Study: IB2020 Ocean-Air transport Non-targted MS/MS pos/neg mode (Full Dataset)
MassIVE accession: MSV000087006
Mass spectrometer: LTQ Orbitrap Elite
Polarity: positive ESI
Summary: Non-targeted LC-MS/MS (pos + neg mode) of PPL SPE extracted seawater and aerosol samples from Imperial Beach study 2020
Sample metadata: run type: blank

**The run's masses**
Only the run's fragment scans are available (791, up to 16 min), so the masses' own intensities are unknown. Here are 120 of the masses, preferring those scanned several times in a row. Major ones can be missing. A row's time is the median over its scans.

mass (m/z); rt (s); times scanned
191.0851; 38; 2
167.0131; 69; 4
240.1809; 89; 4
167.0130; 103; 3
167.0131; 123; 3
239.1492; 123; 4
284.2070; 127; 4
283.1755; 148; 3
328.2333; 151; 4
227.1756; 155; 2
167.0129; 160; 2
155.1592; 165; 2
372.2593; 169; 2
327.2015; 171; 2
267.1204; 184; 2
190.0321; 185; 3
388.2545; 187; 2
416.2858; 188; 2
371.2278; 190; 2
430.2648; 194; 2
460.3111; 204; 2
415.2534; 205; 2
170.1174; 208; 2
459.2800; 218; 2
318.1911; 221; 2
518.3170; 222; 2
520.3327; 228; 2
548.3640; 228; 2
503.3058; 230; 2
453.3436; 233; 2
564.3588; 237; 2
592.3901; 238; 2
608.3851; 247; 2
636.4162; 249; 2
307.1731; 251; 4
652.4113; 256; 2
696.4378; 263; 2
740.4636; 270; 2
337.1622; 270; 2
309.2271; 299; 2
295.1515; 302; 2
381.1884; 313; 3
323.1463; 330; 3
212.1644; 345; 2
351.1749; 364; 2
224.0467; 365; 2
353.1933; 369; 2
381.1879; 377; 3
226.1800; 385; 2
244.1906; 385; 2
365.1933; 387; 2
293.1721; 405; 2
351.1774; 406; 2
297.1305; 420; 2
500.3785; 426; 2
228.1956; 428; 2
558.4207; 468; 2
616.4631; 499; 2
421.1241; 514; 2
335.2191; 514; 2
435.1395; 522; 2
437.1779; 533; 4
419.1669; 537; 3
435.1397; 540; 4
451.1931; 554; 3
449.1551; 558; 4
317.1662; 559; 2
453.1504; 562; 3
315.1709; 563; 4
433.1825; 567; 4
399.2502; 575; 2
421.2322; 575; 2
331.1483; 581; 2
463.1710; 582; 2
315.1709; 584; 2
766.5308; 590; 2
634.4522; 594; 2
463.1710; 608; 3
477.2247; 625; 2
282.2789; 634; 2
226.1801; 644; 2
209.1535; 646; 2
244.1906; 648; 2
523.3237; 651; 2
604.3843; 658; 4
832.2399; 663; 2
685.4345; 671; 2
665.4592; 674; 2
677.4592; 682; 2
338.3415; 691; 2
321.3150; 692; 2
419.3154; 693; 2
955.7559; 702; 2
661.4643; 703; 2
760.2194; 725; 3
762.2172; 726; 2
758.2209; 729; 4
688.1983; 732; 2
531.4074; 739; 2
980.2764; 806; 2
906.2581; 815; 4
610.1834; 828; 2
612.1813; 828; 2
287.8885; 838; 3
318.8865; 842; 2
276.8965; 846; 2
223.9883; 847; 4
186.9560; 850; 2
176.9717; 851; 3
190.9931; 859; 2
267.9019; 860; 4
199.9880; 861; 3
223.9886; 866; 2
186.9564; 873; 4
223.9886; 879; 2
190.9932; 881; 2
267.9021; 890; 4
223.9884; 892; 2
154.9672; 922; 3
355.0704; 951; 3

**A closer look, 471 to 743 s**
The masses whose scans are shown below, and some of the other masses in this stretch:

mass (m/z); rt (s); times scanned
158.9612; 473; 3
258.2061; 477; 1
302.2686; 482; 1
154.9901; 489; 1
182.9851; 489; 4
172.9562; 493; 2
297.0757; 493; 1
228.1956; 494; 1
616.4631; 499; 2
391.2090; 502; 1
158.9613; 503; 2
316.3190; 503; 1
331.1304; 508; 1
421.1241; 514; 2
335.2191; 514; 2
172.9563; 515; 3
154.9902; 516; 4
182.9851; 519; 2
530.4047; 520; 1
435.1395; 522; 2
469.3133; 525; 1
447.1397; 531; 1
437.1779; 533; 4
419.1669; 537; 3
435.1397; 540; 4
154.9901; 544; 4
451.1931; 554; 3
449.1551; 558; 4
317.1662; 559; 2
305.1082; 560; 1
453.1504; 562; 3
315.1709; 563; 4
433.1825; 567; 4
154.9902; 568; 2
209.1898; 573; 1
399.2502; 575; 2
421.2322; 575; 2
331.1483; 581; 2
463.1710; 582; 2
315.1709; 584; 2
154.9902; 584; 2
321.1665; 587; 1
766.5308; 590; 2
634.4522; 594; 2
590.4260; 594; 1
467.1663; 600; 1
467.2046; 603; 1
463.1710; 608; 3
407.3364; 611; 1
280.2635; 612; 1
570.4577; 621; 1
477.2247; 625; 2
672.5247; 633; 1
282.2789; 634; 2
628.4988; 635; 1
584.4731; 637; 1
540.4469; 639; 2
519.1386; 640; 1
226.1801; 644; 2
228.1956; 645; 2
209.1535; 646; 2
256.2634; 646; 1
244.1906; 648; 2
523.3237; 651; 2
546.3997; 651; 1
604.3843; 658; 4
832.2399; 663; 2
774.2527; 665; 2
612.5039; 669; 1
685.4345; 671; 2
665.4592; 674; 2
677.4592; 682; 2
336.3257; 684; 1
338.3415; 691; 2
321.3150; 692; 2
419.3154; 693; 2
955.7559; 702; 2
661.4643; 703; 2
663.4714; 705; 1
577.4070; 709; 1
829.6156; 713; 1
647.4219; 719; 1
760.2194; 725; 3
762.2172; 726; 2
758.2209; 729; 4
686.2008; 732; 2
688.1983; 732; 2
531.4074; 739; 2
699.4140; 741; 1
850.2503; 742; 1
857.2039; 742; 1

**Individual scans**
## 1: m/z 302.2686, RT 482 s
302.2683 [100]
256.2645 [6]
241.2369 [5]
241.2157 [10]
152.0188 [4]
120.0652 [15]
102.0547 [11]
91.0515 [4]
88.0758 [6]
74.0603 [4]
Ion formula probably C17H36NO3+. Confidence 0.89. Class: Carboxylic acids and derivatives.
Peak assignments: 302.2683: C17H36NO3+ (precursor) | 241.2157: C15H29O2+ (loss of C2H7NO) | 120.0652: C4H10NO3+ | 102.0547: C4H8NO2+ | 88.0758: C4H10NO+ | 74.0603: C3H8NO+

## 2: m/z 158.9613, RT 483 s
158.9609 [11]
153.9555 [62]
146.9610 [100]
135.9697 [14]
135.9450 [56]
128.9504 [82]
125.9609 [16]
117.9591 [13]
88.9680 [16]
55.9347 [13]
Likely salt cluster ion. Confidence 0.80.

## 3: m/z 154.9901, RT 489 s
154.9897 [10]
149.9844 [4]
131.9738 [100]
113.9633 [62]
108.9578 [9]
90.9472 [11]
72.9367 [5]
Likely inorganic or metal-containing ion. Confidence 0.80.

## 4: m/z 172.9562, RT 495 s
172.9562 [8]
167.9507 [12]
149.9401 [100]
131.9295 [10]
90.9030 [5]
Likely inorganic or metal-containing ion. Confidence 0.80.

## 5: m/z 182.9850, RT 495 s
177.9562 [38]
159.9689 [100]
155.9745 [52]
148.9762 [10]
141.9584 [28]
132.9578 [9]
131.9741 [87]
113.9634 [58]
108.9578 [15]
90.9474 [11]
Likely inorganic or metal-containing ion. Confidence 0.80.

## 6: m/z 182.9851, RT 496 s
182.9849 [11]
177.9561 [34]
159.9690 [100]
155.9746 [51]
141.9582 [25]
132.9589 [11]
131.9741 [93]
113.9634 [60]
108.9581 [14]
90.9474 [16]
Likely inorganic or metal-containing ion. Confidence 0.80.

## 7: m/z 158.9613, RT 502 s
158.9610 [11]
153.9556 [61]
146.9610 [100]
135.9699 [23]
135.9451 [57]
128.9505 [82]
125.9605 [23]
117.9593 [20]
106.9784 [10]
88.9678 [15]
Likely salt cluster ion. Confidence 0.80.

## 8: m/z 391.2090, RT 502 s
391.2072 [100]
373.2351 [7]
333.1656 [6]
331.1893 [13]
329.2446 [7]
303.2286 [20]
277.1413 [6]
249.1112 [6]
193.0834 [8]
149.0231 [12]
Ion formula probably C20H32NaO6+. Confidence 0.81.
Peak assignments: 391.2072: C20H32NaO6+ (precursor) | 333.1656: C17H26NaO5+ (loss of C3H6O) | 331.1893: C20H27O4+ | 303.2286: C18H32NaO2+ (loss of C2O4) | 249.1112: C14H17O4+ | 193.0834: C9H14NaO3+ | 149.0231: C8H5O3+

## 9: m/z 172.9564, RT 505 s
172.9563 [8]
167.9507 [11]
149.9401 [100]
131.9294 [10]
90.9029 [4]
Likely inorganic or metal-containing ion. Confidence 0.80.

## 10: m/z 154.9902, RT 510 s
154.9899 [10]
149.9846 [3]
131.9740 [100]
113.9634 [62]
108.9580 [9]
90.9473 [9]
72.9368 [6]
Likely inorganic or metal-containing ion. Confidence 0.80.

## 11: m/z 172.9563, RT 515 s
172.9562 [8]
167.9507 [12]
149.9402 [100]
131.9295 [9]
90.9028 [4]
Likely inorganic or metal-containing ion. Confidence 0.80.

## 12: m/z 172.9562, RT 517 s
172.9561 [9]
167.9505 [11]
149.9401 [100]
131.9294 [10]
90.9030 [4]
Likely inorganic or metal-containing ion. Confidence 0.80.

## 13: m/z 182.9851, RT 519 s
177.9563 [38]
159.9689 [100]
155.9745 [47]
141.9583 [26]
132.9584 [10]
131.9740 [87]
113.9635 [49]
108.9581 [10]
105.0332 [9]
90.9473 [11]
Likely inorganic or metal-containing ion. Confidence 0.80.

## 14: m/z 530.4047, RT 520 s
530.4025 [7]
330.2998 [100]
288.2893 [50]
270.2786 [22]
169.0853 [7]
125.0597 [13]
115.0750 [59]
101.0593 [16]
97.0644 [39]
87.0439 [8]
Ion formula probably C29H56NO7+. Confidence 0.81.
Peak assignments: 530.4025: C29H56NO7+ (precursor) | 330.2998: C19H40NO3+ | 288.2893: C17H38NO2+ | 270.2786: C17H36NO+ | 169.0853: C9H13O3+ | 125.0597: C7H9O2+ | 115.0750: C6H11O2+ | 101.0593: C5H9O2+ | 97.0644: C6H9O+ | 87.0439: C4H7O2+

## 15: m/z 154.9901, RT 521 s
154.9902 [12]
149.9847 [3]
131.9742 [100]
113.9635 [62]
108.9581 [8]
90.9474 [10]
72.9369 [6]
Likely inorganic or metal-containing ion. Confidence 0.80.

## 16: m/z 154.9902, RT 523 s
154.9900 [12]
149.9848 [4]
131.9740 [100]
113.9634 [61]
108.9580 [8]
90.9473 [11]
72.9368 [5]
Likely inorganic or metal-containing ion. Confidence 0.80.

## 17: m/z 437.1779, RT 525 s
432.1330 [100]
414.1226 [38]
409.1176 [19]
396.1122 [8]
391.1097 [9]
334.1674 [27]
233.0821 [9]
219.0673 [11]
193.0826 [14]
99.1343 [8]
No annotation.

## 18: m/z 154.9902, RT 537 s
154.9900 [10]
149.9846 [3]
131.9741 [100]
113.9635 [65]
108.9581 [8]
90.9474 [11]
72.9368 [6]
Likely inorganic or metal-containing ion. Confidence 0.80.

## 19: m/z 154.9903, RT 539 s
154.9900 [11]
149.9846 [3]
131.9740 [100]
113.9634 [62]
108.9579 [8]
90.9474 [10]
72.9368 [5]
Likely inorganic or metal-containing ion. Confidence 0.80.

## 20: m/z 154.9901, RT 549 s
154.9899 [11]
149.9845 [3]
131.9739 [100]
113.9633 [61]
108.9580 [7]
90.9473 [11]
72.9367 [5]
Likely inorganic or metal-containing ion. Confidence 0.80.

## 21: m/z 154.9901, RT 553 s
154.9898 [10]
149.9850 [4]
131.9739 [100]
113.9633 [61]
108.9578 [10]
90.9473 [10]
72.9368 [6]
Likely inorganic or metal-containing ion. Confidence 0.80.

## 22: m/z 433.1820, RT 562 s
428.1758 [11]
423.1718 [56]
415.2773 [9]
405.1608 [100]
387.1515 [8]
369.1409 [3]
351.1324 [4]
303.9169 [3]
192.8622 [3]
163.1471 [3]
Ion formula probably C21H30NaO8+. This scan alone may not settle the call. Some main peaks are unassigned, so the spectrum may be mixed.

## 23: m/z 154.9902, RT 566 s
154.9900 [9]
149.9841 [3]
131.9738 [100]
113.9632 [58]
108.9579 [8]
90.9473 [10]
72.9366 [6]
Likely inorganic or metal-containing ion. Confidence 0.80.

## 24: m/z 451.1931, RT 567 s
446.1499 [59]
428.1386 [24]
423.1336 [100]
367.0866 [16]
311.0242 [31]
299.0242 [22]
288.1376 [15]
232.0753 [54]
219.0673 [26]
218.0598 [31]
Ion formula probably C21H32NaO9+. This ion alone may not settle the call. Some main peaks are unassigned, so the spectrum may be mixed.

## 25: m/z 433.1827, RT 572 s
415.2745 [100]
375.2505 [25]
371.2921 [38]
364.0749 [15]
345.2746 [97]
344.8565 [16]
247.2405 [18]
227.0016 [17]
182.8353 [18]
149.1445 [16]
Ion formula probably C21H30NaO8+. This scan alone may not settle the call.

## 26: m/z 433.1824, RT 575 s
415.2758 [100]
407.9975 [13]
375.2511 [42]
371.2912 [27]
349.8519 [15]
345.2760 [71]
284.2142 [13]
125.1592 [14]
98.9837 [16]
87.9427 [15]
Ion formula probably C21H30NaO8+. This scan alone may not settle the call.

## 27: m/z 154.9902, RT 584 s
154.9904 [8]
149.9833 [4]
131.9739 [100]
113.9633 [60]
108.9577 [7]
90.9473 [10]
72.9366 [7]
Likely inorganic or metal-containing ion. Confidence 0.80.

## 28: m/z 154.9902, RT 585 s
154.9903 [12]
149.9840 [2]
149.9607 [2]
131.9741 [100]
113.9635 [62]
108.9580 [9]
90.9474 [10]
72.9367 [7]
Likely inorganic or metal-containing ion. Confidence 0.80.

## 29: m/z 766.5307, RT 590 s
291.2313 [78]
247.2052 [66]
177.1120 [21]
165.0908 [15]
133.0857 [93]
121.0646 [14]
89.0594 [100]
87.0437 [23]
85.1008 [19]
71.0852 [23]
Tentatively CCCCCCCCCc1ccc(OCCOCCOCCOCCOCCOCCOCCOCCOCCOCCOCCOCCO)cc1 or a related isomer (C39H72O13, [M+NH4]+). Confidence 0.52.
Peak assignments: 291.2313: C19H31O2+ | 247.2052: C17H27O+ | 177.1120: C8H17O4+ | 165.0908: C10H13O2+ | 133.0857: C6H13O3+ | 121.0646: C8H9O+ | 89.0594: C4H9O2+ | 87.0437: C4H7O2+ | 85.1008: C6H13+ | 71.0852: C5H11+
Ranked candidates for C39H72O13 [M+NH4]+: CCCCCCCCCc1ccc(OCCOCCOCCOCCOCCOCCOCCOCCOCCOCCOCCOCCO)cc1, p=0.33 | CCCCCCC(C)(C)c1ccc(OCCOCCOCCOCCOCCOCCOCCOCCOCCOCCOCCOCCO)cc1, p=0.04 | other, p=0.63

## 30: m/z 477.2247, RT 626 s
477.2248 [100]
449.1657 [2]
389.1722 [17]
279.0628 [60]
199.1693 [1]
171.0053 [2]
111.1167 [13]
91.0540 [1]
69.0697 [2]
Tentatively CC(C)C(=O)OCC(C)(C)C(OC(=O)c1ccccc1C(=O)OCc1ccccc1)C(C)C or a related isomer (C27H34O6, [M+Na]+). Confidence 0.56. Class: Benzene and substituted derivatives.
Peak assignments: 477.2248: C27H34NaO6+ (precursor) | 389.1722: C23H26NaO4+ (loss of C4H8O2) | 279.0628: C15H12NaO4+ | 111.1167: C8H15+

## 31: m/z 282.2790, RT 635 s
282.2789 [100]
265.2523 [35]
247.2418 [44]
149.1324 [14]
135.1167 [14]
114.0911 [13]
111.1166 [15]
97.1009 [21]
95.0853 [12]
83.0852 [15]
A weak lead: FA 18:1 amide, C18H35NO, [M+H]+. Confidence 0.53.
Peak assignments: 282.2789: C18H36NO+ (precursor) | 265.2523: C18H33O+ (loss of NH3) | 247.2418: C18H31+ (loss of H2O + NH3) | 149.1324: C11H17+ | 135.1167: C10H15+ | 114.0911: C6H12NO+ | 111.1166: C8H15+ | 97.1009: C7H13+ | 95.0853: C7H11+ | 83.0852: C6H11+

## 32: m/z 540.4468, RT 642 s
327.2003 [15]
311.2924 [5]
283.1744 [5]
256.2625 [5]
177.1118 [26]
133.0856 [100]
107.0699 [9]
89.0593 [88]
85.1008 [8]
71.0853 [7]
Tentatively CCCCCCCCCCCCCCOCCOCCOCCOCCOCCOCCOCCO or a related isomer (C28H58O8, [M+NH4]+). Confidence 0.59. Class: Organooxygen compounds.
Peak assignments: 327.2003: C14H31O8+ | 283.1744: C12H27O7+ | 256.2625: C16H34NO+ | 107.0699: C4H11O3+ | 85.1008: C6H13+ | 71.0853: C5H11+

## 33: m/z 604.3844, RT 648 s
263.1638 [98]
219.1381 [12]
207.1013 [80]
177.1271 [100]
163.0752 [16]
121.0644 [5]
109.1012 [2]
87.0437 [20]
Likely Cc1cc(CCC(=O)OCCOCCOCCOC(=O)CCc2cc(C)c(O)c(C(C)(C)C)c2)cc(C(C)(C)C)c1O (C34H50O8, [M+NH4]+). Confidence 0.84. Class: Benzene and substituted derivatives.
Peak assignments: 263.1638: C16H23O3+ (piece *CCOC(=O)CCc1cc(C)c(O)c(C(C)(C)C)c1) | 219.1381: C14H19O2+ (piece *C(=O)CCc1cc(C)c(O)c(C(C)(C)C)c1) | 207.1013: C12H15O3+ | 177.1271: C12H17O+ (piece *Cc1cc(C)c(O)c(C(C)(C)C)c1) | 163.0752: C10H11O2+ | 121.0644: C8H9O+ | 87.0437: C4H7O2+
Ranked candidates for C34H50O8 [M+NH4]+: Cc1cc(CCC(=O)OCCOCCOCCOC(=O)CCc2cc(C)c(O)c(C(C)(C)C)c2)cc(C(C)(C)C)c1O, p=0.84 | other, p=0.16

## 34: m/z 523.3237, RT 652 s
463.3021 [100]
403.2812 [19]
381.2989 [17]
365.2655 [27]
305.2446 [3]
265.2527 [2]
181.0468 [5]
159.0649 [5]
Losses from the precursor: C2H4O2 to 463.3021. Formula candidates: C27H48NaO8+, score 0.52. Top candidate: [M+Na]+ of C27H48O8. Assuming C27H48NaO8+: assigned product ions: 463.3021 C25H44NaO6+, 403.2812 C23H40NaO4+, 381.2989 C23H41O4+, 365.2655 C20H38NaO4+, 181.0468 C7H10NaO4+, 159.0649 C7H11O4+.

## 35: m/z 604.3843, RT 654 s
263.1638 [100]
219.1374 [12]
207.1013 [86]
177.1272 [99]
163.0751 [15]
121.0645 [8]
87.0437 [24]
Likely Cc1cc(CCC(=O)OCCOCCOCCOC(=O)CCc2cc(C)c(O)c(C(C)(C)C)c2)cc(C(C)(C)C)c1O (C34H50O8, [M+NH4]+). Confidence 0.84. Class: Benzene and substituted derivatives.
Peak assignments: 263.1638: C16H23O3+ (piece *CCOC(=O)CCc1cc(C)c(O)c(C(C)(C)C)c1) | 219.1374: C14H19O2+ (piece *C(=O)CCc1cc(C)c(O)c(C(C)(C)C)c1) | 207.1013: C12H15O3+ | 177.1272: C12H17O+ (piece *Cc1cc(C)c(O)c(C(C)(C)C)c1) | 163.0751: C10H11O2+ | 121.0645: C8H9O+ | 87.0437: C4H7O2+
Ranked candidates for C34H50O8 [M+NH4]+: Cc1cc(CCC(=O)OCCOCCOCCOC(=O)CCc2cc(C)c(O)c(C(C)(C)C)c2)cc(C(C)(C)C)c1O, p=0.84 | other, p=0.16

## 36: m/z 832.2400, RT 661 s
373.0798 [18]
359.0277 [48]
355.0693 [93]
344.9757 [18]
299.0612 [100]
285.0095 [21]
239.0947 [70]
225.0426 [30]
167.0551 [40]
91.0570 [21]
Likely siloxane background ion. Confidence 0.95.

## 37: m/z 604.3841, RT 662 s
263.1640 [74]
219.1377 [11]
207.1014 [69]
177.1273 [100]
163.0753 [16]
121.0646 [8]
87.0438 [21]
Likely Cc1cc(CCC(=O)OCCOCCOCCOC(=O)CCc2cc(C)c(O)c(C(C)(C)C)c2)cc(C(C)(C)C)c1O (C34H50O8, [M+NH4]+). Confidence 0.85. Class: Benzene and substituted derivatives.
Peak assignments: 263.1640: C16H23O3+ (piece *CCOC(=O)CCc1cc(C)c(O)c(C(C)(C)C)c1) | 219.1377: C14H19O2+ (piece *C(=O)CCc1cc(C)c(O)c(C(C)(C)C)c1) | 207.1014: C12H15O3+ | 177.1273: C12H17O+ (piece *Cc1cc(C)c(O)c(C(C)(C)C)c1) | 163.0753: C10H11O2+ | 121.0646: C8H9O+ | 87.0438: C4H7O2+
Ranked candidates for C34H50O8 [M+NH4]+: Cc1cc(CCC(=O)OCCOCCOCCOC(=O)CCc2cc(C)c(O)c(C(C)(C)C)c2)cc(C(C)(C)C)c1O, p=0.85 | other, p=0.15

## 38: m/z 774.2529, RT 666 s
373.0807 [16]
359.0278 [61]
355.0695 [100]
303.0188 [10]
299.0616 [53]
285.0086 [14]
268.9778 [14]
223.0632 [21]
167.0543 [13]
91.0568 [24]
Likely siloxane background ion. Confidence 0.95.

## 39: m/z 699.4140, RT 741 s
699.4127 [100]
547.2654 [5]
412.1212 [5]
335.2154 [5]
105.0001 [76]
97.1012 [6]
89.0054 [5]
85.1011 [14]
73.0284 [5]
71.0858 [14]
Unassigned.

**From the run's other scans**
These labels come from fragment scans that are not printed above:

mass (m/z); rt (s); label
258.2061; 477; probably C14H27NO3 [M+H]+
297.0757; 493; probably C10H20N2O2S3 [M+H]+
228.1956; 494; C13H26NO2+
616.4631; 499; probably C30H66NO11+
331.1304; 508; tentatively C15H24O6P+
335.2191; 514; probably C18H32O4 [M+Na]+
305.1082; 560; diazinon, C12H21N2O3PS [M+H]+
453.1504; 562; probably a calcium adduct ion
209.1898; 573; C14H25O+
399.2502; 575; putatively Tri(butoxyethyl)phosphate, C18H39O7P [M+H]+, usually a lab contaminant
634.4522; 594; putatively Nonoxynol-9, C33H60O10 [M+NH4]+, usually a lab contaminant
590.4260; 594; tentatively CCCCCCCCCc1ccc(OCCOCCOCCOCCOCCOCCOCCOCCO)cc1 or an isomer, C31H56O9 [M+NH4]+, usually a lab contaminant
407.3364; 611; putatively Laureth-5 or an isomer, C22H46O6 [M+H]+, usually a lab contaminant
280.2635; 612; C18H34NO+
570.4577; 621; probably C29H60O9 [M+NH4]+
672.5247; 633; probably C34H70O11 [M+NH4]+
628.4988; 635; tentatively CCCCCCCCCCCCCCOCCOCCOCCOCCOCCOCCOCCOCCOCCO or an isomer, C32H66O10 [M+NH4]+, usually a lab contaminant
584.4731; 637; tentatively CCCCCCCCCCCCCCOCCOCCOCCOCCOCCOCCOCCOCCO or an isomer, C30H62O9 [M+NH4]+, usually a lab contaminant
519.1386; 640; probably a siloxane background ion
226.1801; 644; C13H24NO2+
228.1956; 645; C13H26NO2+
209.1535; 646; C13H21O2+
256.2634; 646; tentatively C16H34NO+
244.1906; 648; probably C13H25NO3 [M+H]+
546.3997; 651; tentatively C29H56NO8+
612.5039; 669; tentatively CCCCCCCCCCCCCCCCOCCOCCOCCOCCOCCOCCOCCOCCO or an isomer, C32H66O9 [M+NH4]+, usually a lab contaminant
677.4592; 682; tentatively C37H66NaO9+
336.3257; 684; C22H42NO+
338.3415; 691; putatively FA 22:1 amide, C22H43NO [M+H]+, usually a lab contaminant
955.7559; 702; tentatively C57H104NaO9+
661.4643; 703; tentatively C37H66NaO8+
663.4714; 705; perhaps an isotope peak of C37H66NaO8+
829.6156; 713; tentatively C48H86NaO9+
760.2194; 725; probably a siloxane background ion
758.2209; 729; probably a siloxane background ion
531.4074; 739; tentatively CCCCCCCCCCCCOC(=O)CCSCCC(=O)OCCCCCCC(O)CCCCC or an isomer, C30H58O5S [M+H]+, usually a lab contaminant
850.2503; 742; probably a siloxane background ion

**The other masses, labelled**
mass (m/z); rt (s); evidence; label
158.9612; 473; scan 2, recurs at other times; probably a salt cluster ion (perhaps background, or a peak's tail)
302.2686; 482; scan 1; tentatively C17H36NO3+
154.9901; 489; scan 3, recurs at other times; probably an inorganic or metal-containing ion (perhaps background, or a peak's tail)
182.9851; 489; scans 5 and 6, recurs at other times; probably an inorganic or metal-containing ion (perhaps background, or a peak's tail)
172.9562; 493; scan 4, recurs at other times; probably an inorganic or metal-containing ion (perhaps background, or a peak's tail)
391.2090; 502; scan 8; tentatively C20H32NaO6+
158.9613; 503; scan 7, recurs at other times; probably a salt cluster ion (perhaps background, or a peak's tail)
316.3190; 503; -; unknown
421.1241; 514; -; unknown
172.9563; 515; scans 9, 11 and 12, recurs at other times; probably an inorganic or metal-containing ion (perhaps background, or a peak's tail)
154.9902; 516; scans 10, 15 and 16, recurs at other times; probably an inorganic or metal-containing ion (perhaps background, or a peak's tail)
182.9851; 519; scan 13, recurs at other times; probably an inorganic or metal-containing ion (perhaps background, or a peak's tail)
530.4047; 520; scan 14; tentatively C29H56NO7+
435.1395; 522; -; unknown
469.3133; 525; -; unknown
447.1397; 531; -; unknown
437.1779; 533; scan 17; unknown
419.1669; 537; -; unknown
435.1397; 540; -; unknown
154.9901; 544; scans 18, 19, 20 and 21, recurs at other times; probably an inorganic or metal-containing ion (perhaps background, or a peak's tail)
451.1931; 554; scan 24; tentatively C21H32NaO9+ (the spectrum may be mixed)
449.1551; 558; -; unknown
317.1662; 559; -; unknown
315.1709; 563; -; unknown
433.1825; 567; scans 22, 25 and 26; tentatively C21H30NaO8+ (the spectrum may be mixed)
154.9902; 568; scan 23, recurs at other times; probably an inorganic or metal-containing ion (perhaps background, or a peak's tail)
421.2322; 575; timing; probably [M+Na]+ of the molecule that gives 399.2502 (putatively Tri(butoxyethyl)phosphate), usually a lab contaminant
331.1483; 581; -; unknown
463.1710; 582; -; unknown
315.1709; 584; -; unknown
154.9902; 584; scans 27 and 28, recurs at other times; probably an inorganic or metal-containing ion (perhaps background, or a peak's tail)
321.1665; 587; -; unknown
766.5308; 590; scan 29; tentatively CCCCCCCCCc1ccc(OCCOCCOCCOCCOCCOCCOCCOCCOCCOCCOCCOCCO)cc1 or an isomer, C39H72O13 [M+NH4]+, usually a lab contaminant
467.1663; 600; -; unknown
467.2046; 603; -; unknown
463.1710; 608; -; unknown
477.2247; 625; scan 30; tentatively CC(C)C(=O)OCC(C)(C)C(OC(=O)c1ccccc1C(=O)OCc1ccccc1)C(C)C or an isomer, C27H34O6 [M+Na]+, usually a lab contaminant
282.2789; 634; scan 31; tentatively FA 18:1 amide, C18H35NO [M+H]+, usually a lab contaminant
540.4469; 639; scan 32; tentatively CCCCCCCCCCCCCCOCCOCCOCCOCCOCCOCCOCCO or an isomer, C28H58O8 [M+NH4]+, usually a lab contaminant
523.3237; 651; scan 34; unknown
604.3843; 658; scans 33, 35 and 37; likely Cc1cc(CCC(=O)OCCOCCOCCOC(=O)CCc2cc(C)c(O)c(C(C)(C)C)c2)cc(C(C)(C)C)c1O, C34H50O8 [M+NH4]+, usually a lab contaminant
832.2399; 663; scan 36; probably a siloxane background ion
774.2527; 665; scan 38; probably a siloxane background ion
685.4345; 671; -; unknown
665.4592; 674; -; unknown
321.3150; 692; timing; probably [M+H-NH3]+ of the molecule that gives 338.3415 (putatively FA 22:1 amide), usually a lab contaminant
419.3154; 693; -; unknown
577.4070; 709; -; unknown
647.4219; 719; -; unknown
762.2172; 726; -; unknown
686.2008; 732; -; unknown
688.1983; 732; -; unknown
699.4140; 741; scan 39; unknown
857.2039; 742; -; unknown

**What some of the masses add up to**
- At 575 s, 2 masses probably come from one molecule, putatively Tri(butoxyethyl)phosphate (C18H39O7P), usually a lab contaminant: 399.2502 [M+H]+ and 421.2322 [M+Na]+.
- At 691 s, 2 masses probably come from one molecule, putatively FA 22:1 amide (C22H43NO), usually a lab contaminant: 338.3415 [M+H]+ and 321.3150 [M+H-NH3]+.